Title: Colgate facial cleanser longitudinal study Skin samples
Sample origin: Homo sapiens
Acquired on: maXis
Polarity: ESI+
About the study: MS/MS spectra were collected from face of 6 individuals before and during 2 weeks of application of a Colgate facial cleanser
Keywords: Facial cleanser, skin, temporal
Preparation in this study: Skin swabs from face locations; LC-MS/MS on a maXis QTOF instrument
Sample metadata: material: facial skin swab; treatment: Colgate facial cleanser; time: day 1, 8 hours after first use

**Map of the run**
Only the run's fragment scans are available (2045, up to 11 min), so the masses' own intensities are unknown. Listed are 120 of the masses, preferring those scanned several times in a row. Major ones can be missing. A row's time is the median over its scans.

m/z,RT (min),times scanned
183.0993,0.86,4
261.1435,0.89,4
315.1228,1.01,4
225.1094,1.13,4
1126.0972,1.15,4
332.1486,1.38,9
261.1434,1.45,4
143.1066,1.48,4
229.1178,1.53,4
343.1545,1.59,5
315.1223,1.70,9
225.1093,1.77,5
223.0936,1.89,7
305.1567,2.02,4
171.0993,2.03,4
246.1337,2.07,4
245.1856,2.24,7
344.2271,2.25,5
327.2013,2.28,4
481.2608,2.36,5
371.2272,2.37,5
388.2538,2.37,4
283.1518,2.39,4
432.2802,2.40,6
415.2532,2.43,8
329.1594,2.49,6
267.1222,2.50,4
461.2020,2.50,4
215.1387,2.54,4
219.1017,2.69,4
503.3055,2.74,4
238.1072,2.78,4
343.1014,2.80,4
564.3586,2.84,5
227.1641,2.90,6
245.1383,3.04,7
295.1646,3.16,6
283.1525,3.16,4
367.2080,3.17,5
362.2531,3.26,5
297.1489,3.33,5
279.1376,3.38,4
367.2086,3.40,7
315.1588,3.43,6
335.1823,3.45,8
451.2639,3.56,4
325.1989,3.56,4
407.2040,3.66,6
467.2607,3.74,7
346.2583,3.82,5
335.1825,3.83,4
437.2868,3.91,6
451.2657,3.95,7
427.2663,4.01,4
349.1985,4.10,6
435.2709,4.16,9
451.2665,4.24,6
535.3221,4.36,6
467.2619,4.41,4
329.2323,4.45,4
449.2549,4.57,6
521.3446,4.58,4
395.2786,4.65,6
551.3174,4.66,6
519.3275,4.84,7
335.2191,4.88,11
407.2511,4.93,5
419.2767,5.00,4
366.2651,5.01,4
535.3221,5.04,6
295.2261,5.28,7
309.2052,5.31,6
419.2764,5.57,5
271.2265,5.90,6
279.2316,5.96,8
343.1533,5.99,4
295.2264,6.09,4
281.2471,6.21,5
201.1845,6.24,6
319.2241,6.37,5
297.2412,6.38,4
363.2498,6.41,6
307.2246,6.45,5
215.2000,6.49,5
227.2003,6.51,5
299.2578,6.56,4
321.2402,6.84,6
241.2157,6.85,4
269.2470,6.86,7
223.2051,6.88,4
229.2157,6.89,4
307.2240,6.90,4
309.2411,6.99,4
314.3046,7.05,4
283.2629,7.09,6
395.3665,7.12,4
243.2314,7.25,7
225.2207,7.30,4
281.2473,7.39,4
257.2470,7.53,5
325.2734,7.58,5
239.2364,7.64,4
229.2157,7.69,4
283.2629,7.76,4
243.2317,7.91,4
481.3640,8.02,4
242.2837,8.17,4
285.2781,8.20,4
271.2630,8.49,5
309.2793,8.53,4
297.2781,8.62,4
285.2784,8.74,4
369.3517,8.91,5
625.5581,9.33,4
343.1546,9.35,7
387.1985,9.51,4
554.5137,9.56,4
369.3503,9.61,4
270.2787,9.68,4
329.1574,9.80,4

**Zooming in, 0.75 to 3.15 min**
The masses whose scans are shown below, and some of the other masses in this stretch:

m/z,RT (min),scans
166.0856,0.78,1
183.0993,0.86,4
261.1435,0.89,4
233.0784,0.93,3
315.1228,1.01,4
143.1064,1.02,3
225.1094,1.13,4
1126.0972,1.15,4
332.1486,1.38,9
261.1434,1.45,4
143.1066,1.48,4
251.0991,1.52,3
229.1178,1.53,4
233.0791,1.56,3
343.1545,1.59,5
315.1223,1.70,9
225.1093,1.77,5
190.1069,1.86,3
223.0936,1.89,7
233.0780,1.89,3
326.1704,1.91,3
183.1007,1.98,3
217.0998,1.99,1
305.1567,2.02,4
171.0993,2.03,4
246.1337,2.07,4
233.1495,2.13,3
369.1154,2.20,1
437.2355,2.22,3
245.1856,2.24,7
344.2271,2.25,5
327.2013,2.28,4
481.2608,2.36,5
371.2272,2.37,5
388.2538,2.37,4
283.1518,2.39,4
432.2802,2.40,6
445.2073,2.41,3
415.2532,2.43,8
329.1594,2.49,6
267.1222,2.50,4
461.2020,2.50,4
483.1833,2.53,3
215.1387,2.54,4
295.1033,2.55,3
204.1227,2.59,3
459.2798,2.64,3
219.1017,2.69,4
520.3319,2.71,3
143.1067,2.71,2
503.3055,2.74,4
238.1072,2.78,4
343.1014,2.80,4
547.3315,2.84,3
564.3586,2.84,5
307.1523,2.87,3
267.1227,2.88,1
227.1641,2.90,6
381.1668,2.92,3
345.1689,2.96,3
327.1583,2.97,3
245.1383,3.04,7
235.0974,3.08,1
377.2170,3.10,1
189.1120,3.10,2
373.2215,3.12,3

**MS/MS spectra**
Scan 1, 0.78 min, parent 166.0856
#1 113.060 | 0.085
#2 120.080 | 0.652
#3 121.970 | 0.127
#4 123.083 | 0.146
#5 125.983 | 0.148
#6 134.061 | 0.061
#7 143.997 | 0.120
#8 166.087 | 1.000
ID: C9H12NO2+; most likely C9H11NO2 as [M+H]+. No structure assigned.
Peaks: 166.087: C9H12NO2+ (precursor); 134.061: C8H8NO+ (loss of CH4O); 120.080: C8H10N+ (loss of CH2O2); 113.060: C6H9O2+ (loss of C3H3N)
Structure candidates for C9H11NO2 [M+H]+, most likely first: Phenylalanine, NC(Cc1ccccc1)C(=O)O: 0.10; none of these: 0.90

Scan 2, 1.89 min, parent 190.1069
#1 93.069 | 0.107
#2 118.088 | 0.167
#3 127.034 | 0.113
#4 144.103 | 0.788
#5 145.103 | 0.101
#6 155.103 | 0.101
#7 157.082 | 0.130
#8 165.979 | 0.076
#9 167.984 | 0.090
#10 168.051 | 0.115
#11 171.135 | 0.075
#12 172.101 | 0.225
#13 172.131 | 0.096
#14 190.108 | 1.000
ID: The ion is C8H16NO4+.
Peaks: 190.108: C8H16NO4+ (precursor); 144.103: C7H14NO2+ (loss of CH2O2); 118.088: C5H12NO2+ (loss of C3H4O2); 93.069: C7H9+

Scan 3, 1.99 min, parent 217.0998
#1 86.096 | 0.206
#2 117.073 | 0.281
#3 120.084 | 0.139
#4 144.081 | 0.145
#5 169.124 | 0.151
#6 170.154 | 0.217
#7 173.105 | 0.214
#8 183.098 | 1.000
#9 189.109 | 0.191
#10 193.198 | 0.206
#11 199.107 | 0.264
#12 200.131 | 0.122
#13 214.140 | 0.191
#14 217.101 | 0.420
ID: Low-mass fragments fit 86.096 C5H12N+. Possible markers: 86.096 (leucine or isoleucine immonium). Formula: undetermined. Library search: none.

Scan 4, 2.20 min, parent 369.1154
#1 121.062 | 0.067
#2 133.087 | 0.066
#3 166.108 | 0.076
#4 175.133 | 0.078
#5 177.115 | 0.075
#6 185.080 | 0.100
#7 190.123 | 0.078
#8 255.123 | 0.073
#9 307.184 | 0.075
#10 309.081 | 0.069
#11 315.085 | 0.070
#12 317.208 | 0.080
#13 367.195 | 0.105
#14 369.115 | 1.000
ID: The ion is C15H22NaO9+. Another ion of the same compound would help confirm this.

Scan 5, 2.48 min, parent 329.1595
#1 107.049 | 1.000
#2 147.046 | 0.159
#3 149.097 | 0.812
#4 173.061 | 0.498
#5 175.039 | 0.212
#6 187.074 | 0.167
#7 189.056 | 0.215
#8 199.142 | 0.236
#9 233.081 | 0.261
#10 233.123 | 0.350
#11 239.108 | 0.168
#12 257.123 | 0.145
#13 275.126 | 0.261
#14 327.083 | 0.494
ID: C16H25O7+; most likely C16H24O7 as [M+H]+. No structure assigned. A better scan would help confirm this.
Peaks: 275.126: C16H19O4+ (loss of 3 H2O); 239.108: C16H15O2+; 233.081: C13H13O4+; 175.039: C10H7O3+; 173.061: C11H9O2+; 149.097: C10H13O+; 107.049: C7H7O+
Structure candidates for C16H24O7 [M+H]+, most likely first: Rhododendrin, CC(CCc1ccc(O)cc1)OC1OC(CO)C(O)C(O)C1O: 0.33; CC(O)CCc1ccc(OC2OC(CO)C(O)C(O)C2O)cc1: 0.10; none of these: 0.57

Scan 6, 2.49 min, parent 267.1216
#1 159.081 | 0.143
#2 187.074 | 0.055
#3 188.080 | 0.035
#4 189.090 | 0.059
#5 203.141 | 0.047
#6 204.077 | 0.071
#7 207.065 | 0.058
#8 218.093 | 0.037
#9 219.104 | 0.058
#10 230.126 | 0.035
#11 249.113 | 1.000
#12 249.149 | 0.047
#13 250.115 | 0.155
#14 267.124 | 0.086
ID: C14H19O5+; most likely C14H18O5 as [M+H]+. No structure assigned.
Peaks: 267.124: C14H19O5+ (precursor); 249.113: C14H17O4+ (loss of H2O); 207.065: C11H11O4+ (loss of C3H8O); 189.090: C12H13O2+ (loss of C2H6O3); 159.081: C11H11O+

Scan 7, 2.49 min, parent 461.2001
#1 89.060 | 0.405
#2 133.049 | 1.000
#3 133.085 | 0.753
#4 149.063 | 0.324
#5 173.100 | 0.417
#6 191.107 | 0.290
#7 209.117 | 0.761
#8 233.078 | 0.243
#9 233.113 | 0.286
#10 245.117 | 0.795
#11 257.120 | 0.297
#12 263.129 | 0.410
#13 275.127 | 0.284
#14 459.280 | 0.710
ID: The ion is C21H33O11+.
Peaks: 263.129: C15H19O4+; 245.117: C15H17O3+; 209.117: C12H17O3+; 191.107: C12H15O2+; 133.085: C6H13O3+; 133.049: C5H9O4+; 89.060: C4H9O2+

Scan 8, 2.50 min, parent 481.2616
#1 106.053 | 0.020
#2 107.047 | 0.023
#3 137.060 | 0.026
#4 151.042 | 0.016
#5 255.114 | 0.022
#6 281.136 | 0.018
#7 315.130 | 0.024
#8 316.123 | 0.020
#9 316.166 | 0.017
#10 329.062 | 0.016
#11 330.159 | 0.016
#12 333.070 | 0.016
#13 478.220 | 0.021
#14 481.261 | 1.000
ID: Ion formula probably C20H42NaO11+. Another ion of the same compound would help confirm this.

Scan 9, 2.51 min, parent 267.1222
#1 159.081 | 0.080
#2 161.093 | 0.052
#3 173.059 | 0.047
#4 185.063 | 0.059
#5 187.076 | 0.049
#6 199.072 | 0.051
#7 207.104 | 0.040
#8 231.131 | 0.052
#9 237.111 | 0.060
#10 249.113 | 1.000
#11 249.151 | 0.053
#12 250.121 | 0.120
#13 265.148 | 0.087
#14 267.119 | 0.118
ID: C14H19O5+; most likely C14H18O5 as [M+H]+. No structure assigned.
Peaks: 267.119: C14H19O5+ (precursor); 249.113: C14H17O4+ (loss of H2O); 237.111: C13H17O4+ (loss of CH2O); 187.076: C12H11O2+; 173.059: C11H9O2+; 159.081: C11H11O+

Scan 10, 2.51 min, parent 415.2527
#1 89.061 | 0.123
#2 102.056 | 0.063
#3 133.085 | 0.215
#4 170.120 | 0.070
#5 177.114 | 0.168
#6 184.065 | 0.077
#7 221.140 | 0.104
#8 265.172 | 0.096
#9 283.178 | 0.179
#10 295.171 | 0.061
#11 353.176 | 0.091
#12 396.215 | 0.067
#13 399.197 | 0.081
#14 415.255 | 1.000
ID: [M+H]+ of C18H38O10; best candidate, uncertain: Nonaethylene glycol, OCCOCCOCCOCCOCCOCCOCCOCCOCCO.

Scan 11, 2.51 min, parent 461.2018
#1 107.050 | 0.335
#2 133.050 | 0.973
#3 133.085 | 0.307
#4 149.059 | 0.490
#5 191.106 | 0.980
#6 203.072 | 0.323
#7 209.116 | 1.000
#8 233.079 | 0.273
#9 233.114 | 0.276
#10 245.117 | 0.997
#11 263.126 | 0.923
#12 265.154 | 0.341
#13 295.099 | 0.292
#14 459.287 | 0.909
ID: [M+H]+ of C21H32O11; probably CC(CCc1ccc(O)cc1)OC1OC(COC2OCC(O)(CO)C2O)C(O)C(O)C1O or a near isomer. A better scan would help confirm this.
Peaks: 263.126: C15H19O4+; 245.117: C15H17O3+; 233.079: C13H13O4+; 209.116: C12H17O3+; 191.106: C12H15O2+; 149.059: C9H9O2+; 133.085: C6H13O3+; 133.050: C5H9O4+; 107.050: C7H7O+
Structure candidates for C21H32O11 [M+H]+, most likely first: CC(CCc1ccc(O)cc1)OC1OC(COC2OCC(O)(CO)C2O)C(O)C(O)C1O: 0.45; CC(CCc1ccc(O)cc1)OC1OC(COC2OC(CO)C(O)C2O)C(O)C(O)C1O: 0.03; none of these: 0.52

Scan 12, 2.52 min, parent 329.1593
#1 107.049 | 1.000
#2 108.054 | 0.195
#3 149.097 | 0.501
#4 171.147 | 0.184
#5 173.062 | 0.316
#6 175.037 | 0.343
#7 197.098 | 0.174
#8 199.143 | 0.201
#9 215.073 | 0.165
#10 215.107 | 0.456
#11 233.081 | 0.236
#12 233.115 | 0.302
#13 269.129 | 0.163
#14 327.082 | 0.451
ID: Ion formula probably C16H25O7+. A better scan would help confirm this. Much of the strong signal is not assigned to this ion.

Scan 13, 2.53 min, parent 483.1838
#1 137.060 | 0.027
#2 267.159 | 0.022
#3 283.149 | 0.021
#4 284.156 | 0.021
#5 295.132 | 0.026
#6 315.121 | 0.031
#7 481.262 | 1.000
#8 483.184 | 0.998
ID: Elutes with scan 11, and the two masses fit one molecule, C21H32O11, as [M+H]+ there and [M+Na]+ here. The ion is then C21H32NaO11+.

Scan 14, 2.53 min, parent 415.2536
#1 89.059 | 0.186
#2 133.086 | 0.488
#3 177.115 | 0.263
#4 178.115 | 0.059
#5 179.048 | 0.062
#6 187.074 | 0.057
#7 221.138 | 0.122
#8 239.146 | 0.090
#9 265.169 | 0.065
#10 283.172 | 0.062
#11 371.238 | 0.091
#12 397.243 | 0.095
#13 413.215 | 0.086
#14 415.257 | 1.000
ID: Likely Nonaethylene glycol, OCCOCCOCCOCCOCCOCCOCCOCCOCCO (C18H38O10, [M+H]+). Class: Organooxygen compounds.
Peaks: 415.257: C18H39O10+ (precursor); 397.243: C18H37O9+ (loss of H2O); 221.138: C10H21O5+ (*CCOCCOCCOCCOCCO); 187.074: C12H11O2+; 133.086: C6H13O3+ (*CCOCCOCCO); 89.059: C4H9O2+ (*CCOCCO)
Structure candidates for C18H38O10 [M+H]+, most likely first: Nonaethylene glycol, OCCOCCOCCOCCOCCOCCOCCOCCOCCO: 0.71; OCCOCCOCCOCC(COCCO)COCCOCCOCCO: 0.07; OCCOCCOCCOCCOCCOCC(O)CCC(CO)(CO)CO: 0.06; none of these: 0.16

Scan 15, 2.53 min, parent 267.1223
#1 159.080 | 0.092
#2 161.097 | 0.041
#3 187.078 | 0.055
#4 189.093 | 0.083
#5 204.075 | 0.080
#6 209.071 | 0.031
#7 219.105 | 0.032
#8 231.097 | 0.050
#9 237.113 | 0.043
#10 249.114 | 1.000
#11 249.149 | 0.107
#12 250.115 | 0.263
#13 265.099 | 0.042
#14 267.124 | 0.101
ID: C14H19O5+; most likely C14H18O5 as [M+H]+. No structure assigned. A better scan would help confirm this.
Peaks: 267.124: C14H19O5+ (precursor); 249.114: C14H17O4+ (loss of H2O); 237.113: C13H17O4+ (loss of CH2O); 161.097: C11H13O+; 159.080: C11H11O+

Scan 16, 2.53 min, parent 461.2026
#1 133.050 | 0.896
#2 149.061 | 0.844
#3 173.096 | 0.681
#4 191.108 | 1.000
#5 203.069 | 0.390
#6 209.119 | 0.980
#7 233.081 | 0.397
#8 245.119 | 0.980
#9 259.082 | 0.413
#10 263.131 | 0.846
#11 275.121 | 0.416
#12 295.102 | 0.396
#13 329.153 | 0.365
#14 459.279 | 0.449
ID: [M+H]+ of C21H32O11; probably CC(CCc1ccc(O)cc1)OC1OC(COC2OCC(O)(CO)C2O)C(O)C(O)C1O or a near isomer. Class: Fatty Acyls.
Peaks: 295.102: C11H19O9+; 259.082: C11H15O7+; 245.119: C15H17O3+; 233.081: C13H13O4+; 203.069: C12H11O3+; 191.108: C12H15O2+; 173.096: C12H13O+; 133.050: C5H9O4+
Structure candidates for C21H32O11 [M+H]+, most likely first: CC(CCc1ccc(O)cc1)OC1OC(COC2OCC(O)(CO)C2O)C(O)C(O)C1O: 0.10; none of these: 0.90

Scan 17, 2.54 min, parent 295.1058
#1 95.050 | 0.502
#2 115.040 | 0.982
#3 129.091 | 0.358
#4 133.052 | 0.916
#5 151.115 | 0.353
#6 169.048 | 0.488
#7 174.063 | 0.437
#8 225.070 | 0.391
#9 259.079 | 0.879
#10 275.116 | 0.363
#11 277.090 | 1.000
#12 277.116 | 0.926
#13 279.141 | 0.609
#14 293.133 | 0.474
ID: Neutral losses: C6H10O5 to 133.052. Formula: undetermined. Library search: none.

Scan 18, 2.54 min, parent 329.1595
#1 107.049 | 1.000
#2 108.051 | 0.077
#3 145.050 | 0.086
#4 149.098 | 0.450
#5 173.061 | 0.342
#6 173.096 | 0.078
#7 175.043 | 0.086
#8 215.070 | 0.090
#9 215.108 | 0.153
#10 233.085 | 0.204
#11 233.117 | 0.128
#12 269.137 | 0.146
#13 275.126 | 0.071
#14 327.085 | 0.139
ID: [M+H]+ of C16H24O7; a weak lead is Rhododendrin, CC(CCc1ccc(O)cc1)OC1OC(CO)C(O)C(O)C1O or something close to it.
Peaks: 275.126: C16H19O4+ (loss of 3 H2O); 269.137: C14H21O5+ (loss of C2H4O2); 233.117: C14H17O3+; 215.108: C14H15O2+; 215.070: C13H11O3+; 173.096: C12H13O+; 173.061: C11H9O2+; 145.050: C6H9O4+; 107.049: C7H7O+
Structure candidates for C16H24O7 [M+H]+, most likely first: Rhododendrin, CC(CCc1ccc(O)cc1)OC1OC(CO)C(O)C(O)C1O: 0.38; CC(O)CCc1ccc(OC2OC(CO)C(O)C(O)C2O)cc1: 0.05; none of these: 0.57

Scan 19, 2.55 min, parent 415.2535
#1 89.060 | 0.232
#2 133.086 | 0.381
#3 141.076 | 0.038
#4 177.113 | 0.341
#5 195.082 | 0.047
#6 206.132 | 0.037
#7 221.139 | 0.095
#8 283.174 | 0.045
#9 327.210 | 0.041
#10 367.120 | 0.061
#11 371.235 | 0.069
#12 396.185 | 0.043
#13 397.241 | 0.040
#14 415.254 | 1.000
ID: Likely Nonaethylene glycol, OCCOCCOCCOCCOCCOCCOCCOCCOCCO (C18H38O10, [M+H]+).
Peaks: 415.254: C18H39O10+ (precursor); 397.241: C18H37O9+ (loss of H2O); 283.174: C12H27O7+ (*OCCOCCOCCOCCOCCOCCO); 221.139: C10H21O5+ (*CCOCCOCCOCCOCCO); 195.082: C14H11O+; 177.113: C8H17O4+ (*CCOCCOCCOCCO); 133.086: C6H13O3+ (*CCOCCOCCO); 89.060: C4H9O2+ (*CCOCCO)
Structure candidates for C18H38O10 [M+H]+, most likely first: Nonaethylene glycol, OCCOCCOCCOCCOCCOCCOCCOCCOCCO: 0.80; OCCOCCOCCOCC(COCCO)COCCOCCOCCO: 0.09; OCCOCCOCCOCCOCCOCC(O)CCC(CO)(CO)CO: 0.04; none of these: 0.07

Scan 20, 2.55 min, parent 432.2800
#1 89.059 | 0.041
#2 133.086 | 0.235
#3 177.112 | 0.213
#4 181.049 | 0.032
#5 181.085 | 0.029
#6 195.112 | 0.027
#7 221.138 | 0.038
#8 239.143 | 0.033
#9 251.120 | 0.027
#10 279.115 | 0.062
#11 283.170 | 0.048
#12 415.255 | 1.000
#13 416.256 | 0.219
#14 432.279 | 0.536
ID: Comes out with scan 14, and the two masses fit one molecule, C18H38O10, as [M+H]+ there and [M+NH4]+ here. Likely Nonaethylene glycol, OCCOCCOCCOCCOCCOCCOCCOCCOCCO (C18H38O10, [M+NH4]+). Class: Organooxygen compounds.
Peaks: 432.279: C18H42NO10+ (precursor); 415.255: C18H39O10+ (loss of NH3); 177.112: C8H17O4+ (*CCOCCOCCOCCO); 133.086: C6H13O3+ (*CCOCCOCCO); 89.059: C4H9O2+ (*CCOCCO)
Structure candidates for C18H38O10 [M+NH4]+, most likely first: Nonaethylene glycol, OCCOCCOCCOCCOCCOCCOCCOCCOCCO: 0.83; none of these: 0.17

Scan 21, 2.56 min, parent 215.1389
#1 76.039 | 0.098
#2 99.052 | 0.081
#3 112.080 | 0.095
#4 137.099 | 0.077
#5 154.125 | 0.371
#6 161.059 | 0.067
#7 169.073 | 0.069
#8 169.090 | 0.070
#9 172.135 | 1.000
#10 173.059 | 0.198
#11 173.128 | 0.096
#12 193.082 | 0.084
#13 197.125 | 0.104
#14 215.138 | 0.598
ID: C10H19N2O3+; most likely C10H18N2O3 as [M+H]+. No structure assigned.
Peaks: 215.138: C10H19N2O3+ (precursor); 173.128: C8H17N2O2+ (loss of C2H2O); 172.135: C9H18NO2+ (loss of HNCO); 76.039: C2H6NO2+
Structure candidates for C10H18N2O3 [M+H]+, most likely first: Dethiobiotin, CC1NC(=O)NC1CCCCCC(=O)O: 0.11; none of these: 0.89

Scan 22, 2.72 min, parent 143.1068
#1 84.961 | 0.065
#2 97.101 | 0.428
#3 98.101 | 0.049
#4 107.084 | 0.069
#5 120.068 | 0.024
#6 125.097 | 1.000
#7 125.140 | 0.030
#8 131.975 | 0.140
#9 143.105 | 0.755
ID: C8H15O2+; most likely C8H14O2 as [M+H]+. No structure assigned. Class: Lactones.
Peaks: 143.105: C8H15O2+ (precursor); 125.097: C8H13O+ (loss of H2O); 107.084: C8H11+ (loss of 2 H2O); 97.101: C7H13+ (loss of CH2O2)
Structure candidates for C8H14O2 [M+H]+, most likely first: CCCC1CCCC(=O)O1: 0.21; gamma-Octanolactone, CCCCC1CCC(=O)O1: 0.12; none of these: 0.67

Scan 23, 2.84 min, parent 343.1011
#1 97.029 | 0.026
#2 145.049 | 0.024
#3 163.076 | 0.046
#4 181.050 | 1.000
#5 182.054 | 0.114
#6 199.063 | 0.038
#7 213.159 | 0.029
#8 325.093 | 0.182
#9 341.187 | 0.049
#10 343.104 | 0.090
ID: The ion is C15H19O9+.
Peaks: 343.104: C15H19O9+ (precursor); 325.093: C15H17O8+ (loss of H2O); 181.050: C9H9O4+; 163.076: C10H11O2+

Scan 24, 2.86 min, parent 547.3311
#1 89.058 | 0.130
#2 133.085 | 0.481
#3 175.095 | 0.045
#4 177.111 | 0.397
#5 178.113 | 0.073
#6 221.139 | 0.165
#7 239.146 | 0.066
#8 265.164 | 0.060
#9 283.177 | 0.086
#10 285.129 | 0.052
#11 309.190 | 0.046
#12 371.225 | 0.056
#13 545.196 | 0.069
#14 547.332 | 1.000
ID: The ion is C24H51O13+. Class: Organooxygen compounds.
Peaks: 547.332: C24H51O13+ (precursor); 371.225: C16H35O9+; 309.190: C14H29O7+; 283.177: C12H27O7+; 265.164: C12H25O6+; 221.139: C10H21O5+; 177.111: C8H17O4+; 133.085: C6H13O3+; 89.058: C4H9O2+

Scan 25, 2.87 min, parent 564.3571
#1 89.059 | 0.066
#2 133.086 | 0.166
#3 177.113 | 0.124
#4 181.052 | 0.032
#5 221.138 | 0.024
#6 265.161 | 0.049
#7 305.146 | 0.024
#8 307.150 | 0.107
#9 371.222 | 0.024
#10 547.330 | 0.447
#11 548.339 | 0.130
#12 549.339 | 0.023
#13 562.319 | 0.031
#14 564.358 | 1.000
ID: Likely dodecaethylene glycol, OCCOCCOCCOCCOCCOCCOCCOCCOCCOCCOCCOCCO (C24H50O13, [M+NH4]+). Class: Organooxygen compounds.
Peaks: 564.358: C24H54NO13+ (precursor); 547.330: C24H51O13+ (loss of NH3); 221.138: C10H21O5+ (*CCOCCOCCOCCOCCO); 177.113: C8H17O4+ (*CCOCCOCCOCCO); 133.086: C6H13O3+ (*CCOCCOCCO); 89.059: C4H9O2+ (*CCOCCO)
Structure candidates for C24H50O13 [M+NH4]+, most likely first: dodecaethylene glycol, OCCOCCOCCOCCOCCOCCOCCOCCOCCOCCOCCOCCO: 0.81; none of these: 0.19

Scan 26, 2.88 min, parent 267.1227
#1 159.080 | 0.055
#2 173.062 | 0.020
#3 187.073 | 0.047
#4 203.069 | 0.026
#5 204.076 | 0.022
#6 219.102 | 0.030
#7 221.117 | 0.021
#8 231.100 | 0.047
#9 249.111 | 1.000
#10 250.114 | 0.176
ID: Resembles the [M+H]+ spectrum of Citrinin (CC1=c2c(C)c(O)c(C(=O)O)c(O)c2=COC1C, m/z 251.0914); the precursor differs by +CH4. That gives C14H18O5 ([M+H]+). The scaffold is a hypothesis.
Peaks: 249.111: C14H17O4+ (loss of H2O); 231.100: C14H15O3+ (loss of 2 H2O); 221.117: C13H17O3+ (loss of CH2O2); 219.102: C13H15O3+ (loss of CH4O2); 203.069: C12H11O3+; 159.080: C11H11O+

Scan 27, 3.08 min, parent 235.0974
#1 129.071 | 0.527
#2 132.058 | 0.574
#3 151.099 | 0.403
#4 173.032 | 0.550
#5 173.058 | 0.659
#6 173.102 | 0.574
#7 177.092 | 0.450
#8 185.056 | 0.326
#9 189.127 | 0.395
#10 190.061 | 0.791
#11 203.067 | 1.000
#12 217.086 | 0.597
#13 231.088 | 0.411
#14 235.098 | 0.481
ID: The ion is C13H15O4+. A better scan would help confirm this.

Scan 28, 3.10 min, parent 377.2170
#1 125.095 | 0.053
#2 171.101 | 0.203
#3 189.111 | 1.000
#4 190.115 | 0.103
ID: The ion is C18H33O8+. Class: Fatty Acyls.
Peaks: 189.111: C9H17O4+; 171.101: C9H15O3+; 125.095: C8H13O+

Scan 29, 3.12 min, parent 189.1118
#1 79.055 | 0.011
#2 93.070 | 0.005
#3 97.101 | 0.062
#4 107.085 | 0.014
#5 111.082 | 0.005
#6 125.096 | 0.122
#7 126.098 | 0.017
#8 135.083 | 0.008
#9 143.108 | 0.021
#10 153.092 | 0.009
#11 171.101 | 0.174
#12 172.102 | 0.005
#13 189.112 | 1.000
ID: Neutral formula C9H16O4 ([M+H]+); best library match Azelaic acid, SMILES O=C(O)CCCCCCCC(=O)O. Shorthand FA 9:1;O2. Compound class: Lipids and lipid-like molecules / Fatty Acyls.
Peaks: 189.112: C9H17O4+ (precursor); 171.101: C9H15O3+ (loss of H2O); 153.092: C9H13O2+ (loss of 2 H2O); 143.108: C8H15O2+ (loss of CH2O2); 125.096: C8H13O+ (loss of CH2O2 + H2O); 107.085: C8H11+; 97.101: C7H13+ (loss of C2H4O4); 93.070: C7H9+

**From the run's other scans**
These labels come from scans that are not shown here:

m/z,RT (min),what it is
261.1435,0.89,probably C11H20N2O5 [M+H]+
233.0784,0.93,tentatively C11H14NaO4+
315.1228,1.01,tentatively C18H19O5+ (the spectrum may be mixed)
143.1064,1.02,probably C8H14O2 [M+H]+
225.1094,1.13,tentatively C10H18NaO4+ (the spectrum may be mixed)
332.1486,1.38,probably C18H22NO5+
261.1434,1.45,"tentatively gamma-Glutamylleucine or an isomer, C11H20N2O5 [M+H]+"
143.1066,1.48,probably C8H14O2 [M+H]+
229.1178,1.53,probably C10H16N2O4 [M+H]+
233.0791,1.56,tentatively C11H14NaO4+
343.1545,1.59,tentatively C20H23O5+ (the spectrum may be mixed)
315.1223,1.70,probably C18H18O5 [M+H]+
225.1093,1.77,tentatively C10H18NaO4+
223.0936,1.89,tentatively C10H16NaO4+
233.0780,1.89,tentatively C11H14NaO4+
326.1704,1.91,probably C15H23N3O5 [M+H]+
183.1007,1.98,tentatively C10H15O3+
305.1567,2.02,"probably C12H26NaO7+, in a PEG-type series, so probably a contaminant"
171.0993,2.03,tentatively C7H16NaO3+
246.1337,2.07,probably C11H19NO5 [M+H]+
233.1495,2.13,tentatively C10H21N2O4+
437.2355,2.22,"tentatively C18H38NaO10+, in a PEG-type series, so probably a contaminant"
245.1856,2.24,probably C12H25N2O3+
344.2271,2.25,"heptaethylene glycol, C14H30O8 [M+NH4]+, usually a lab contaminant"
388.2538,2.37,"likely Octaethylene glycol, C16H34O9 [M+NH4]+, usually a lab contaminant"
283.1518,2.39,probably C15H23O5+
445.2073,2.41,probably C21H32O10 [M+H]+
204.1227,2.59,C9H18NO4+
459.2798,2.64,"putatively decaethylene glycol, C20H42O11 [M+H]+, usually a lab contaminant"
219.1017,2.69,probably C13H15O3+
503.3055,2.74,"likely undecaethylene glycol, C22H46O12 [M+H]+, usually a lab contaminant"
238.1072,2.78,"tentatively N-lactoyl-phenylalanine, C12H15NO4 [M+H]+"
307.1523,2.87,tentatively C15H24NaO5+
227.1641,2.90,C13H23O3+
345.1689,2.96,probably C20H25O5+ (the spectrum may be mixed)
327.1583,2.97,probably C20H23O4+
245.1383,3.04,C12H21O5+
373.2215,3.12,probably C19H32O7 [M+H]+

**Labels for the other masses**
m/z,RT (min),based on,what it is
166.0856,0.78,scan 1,probably C9H11NO2 [M+H]+
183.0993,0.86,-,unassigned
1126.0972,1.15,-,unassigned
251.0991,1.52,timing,probably [M+Na]+ of the molecule that gives 229.1178 (C10H16N2O4)
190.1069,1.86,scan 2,C8H16NO4+
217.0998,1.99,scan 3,unassigned
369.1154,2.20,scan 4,probably C15H22NaO9+
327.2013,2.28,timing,"probably [M+H]+ of the molecule that gives 344.2271 (heptaethylene glycol), usually a lab contaminant"
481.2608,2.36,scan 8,"tentatively C20H42NaO11+, in a PEG-type series, so probably a contaminant"
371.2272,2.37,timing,"probably [M+H]+ of the molecule that gives 388.2538 (likely Octaethylene glycol), usually a lab contaminant"
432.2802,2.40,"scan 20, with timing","probably [M+NH4]+ of the molecule that gives 415.2532 (likely Nonaethylene glycol), usually a lab contaminant"
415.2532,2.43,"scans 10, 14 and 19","likely Nonaethylene glycol, C18H38O10 [M+H]+, usually a lab contaminant"
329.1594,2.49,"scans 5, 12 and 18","tentatively Rhododendrin or an isomer, C16H24O7 [M+H]+"
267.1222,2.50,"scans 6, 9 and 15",probably C14H18O5 [M+H]+
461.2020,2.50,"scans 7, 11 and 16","likely CC(CCc1ccc(O)cc1)OC1OC(COC2OCC(O)(CO)C2O)C(O)C(O)C1O or an isomer, C21H32O11 [M+H]+"
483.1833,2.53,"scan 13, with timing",probably [M+Na]+ of the molecule that gives 461.2020 (C21H32O11)
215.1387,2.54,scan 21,probably C10H18N2O3 [M+H]+
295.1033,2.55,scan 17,unassigned
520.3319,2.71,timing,"probably [M+NH4]+ of the molecule that gives 503.3055 (likely undecaethylene glycol), usually a lab contaminant"
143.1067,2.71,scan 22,probably C8H14O2 [M+H]+
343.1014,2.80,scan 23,C15H19O9+
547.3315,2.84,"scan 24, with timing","probably [M+H]+ of the molecule that gives 564.3586 (likely dodecaethylene glycol), usually a lab contaminant"
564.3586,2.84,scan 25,"likely dodecaethylene glycol, C24H50O13 [M+NH4]+, usually a lab contaminant"
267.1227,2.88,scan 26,probably C14H18O5 [M+H]+
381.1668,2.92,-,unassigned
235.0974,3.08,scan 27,probably C13H15O4+
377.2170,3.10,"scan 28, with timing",probably [2M+H]+ of the molecule that gives 189.1120 (putatively Azelaic acid)
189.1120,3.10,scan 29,"putatively Azelaic acid, C9H16O4 [M+H]+"

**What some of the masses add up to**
- At 1.53 min, 2 masses probably come from one molecule, C10H16N2O4: 229.1178 [M+H]+ and 251.0991 [M+Na]+.
- At 2.25 min, 2 masses probably come from one molecule, heptaethylene glycol (C14H30O8), usually a lab contaminant: 344.2271 [M+NH4]+ and 327.2013 [M+H]+.
- At 2.37 min, 2 masses probably come from one molecule, likely Octaethylene glycol (C16H34O9), usually a lab contaminant: 388.2538 [M+NH4]+ and 371.2272 [M+H]+.
- At 2.43 min, 2 masses probably come from one molecule, likely Nonaethylene glycol (C18H38O10), usually a lab contaminant: 415.2532 [M+H]+ and 432.2802 [M+NH4]+.
- At 2.50 min, 2 masses probably come from one molecule, likely CC(CCc1ccc(O)cc1)OC1OC(COC2OCC(O)(CO)C2O)C(O)C(O)C1O or an isomer (C21H32O11): 461.2020 [M+H]+ and 483.1833 [M+Na]+.
- At 2.74 min, 2 masses probably come from one molecule, likely undecaethylene glycol (C22H46O12), usually a lab contaminant: 503.3055 [M+H]+ and 520.3319 [M+NH4]+.
- At 2.84 min, 2 masses probably come from one molecule, likely dodecaethylene glycol (C24H50O13), usually a lab contaminant: 564.3586 [M+NH4]+ and 547.3315 [M+H]+.
- At 3.10 min, 2 masses probably come from one molecule, putatively Azelaic acid (C9H16O4): 189.1120 [M+H]+ and 377.2170 [2M+H]+.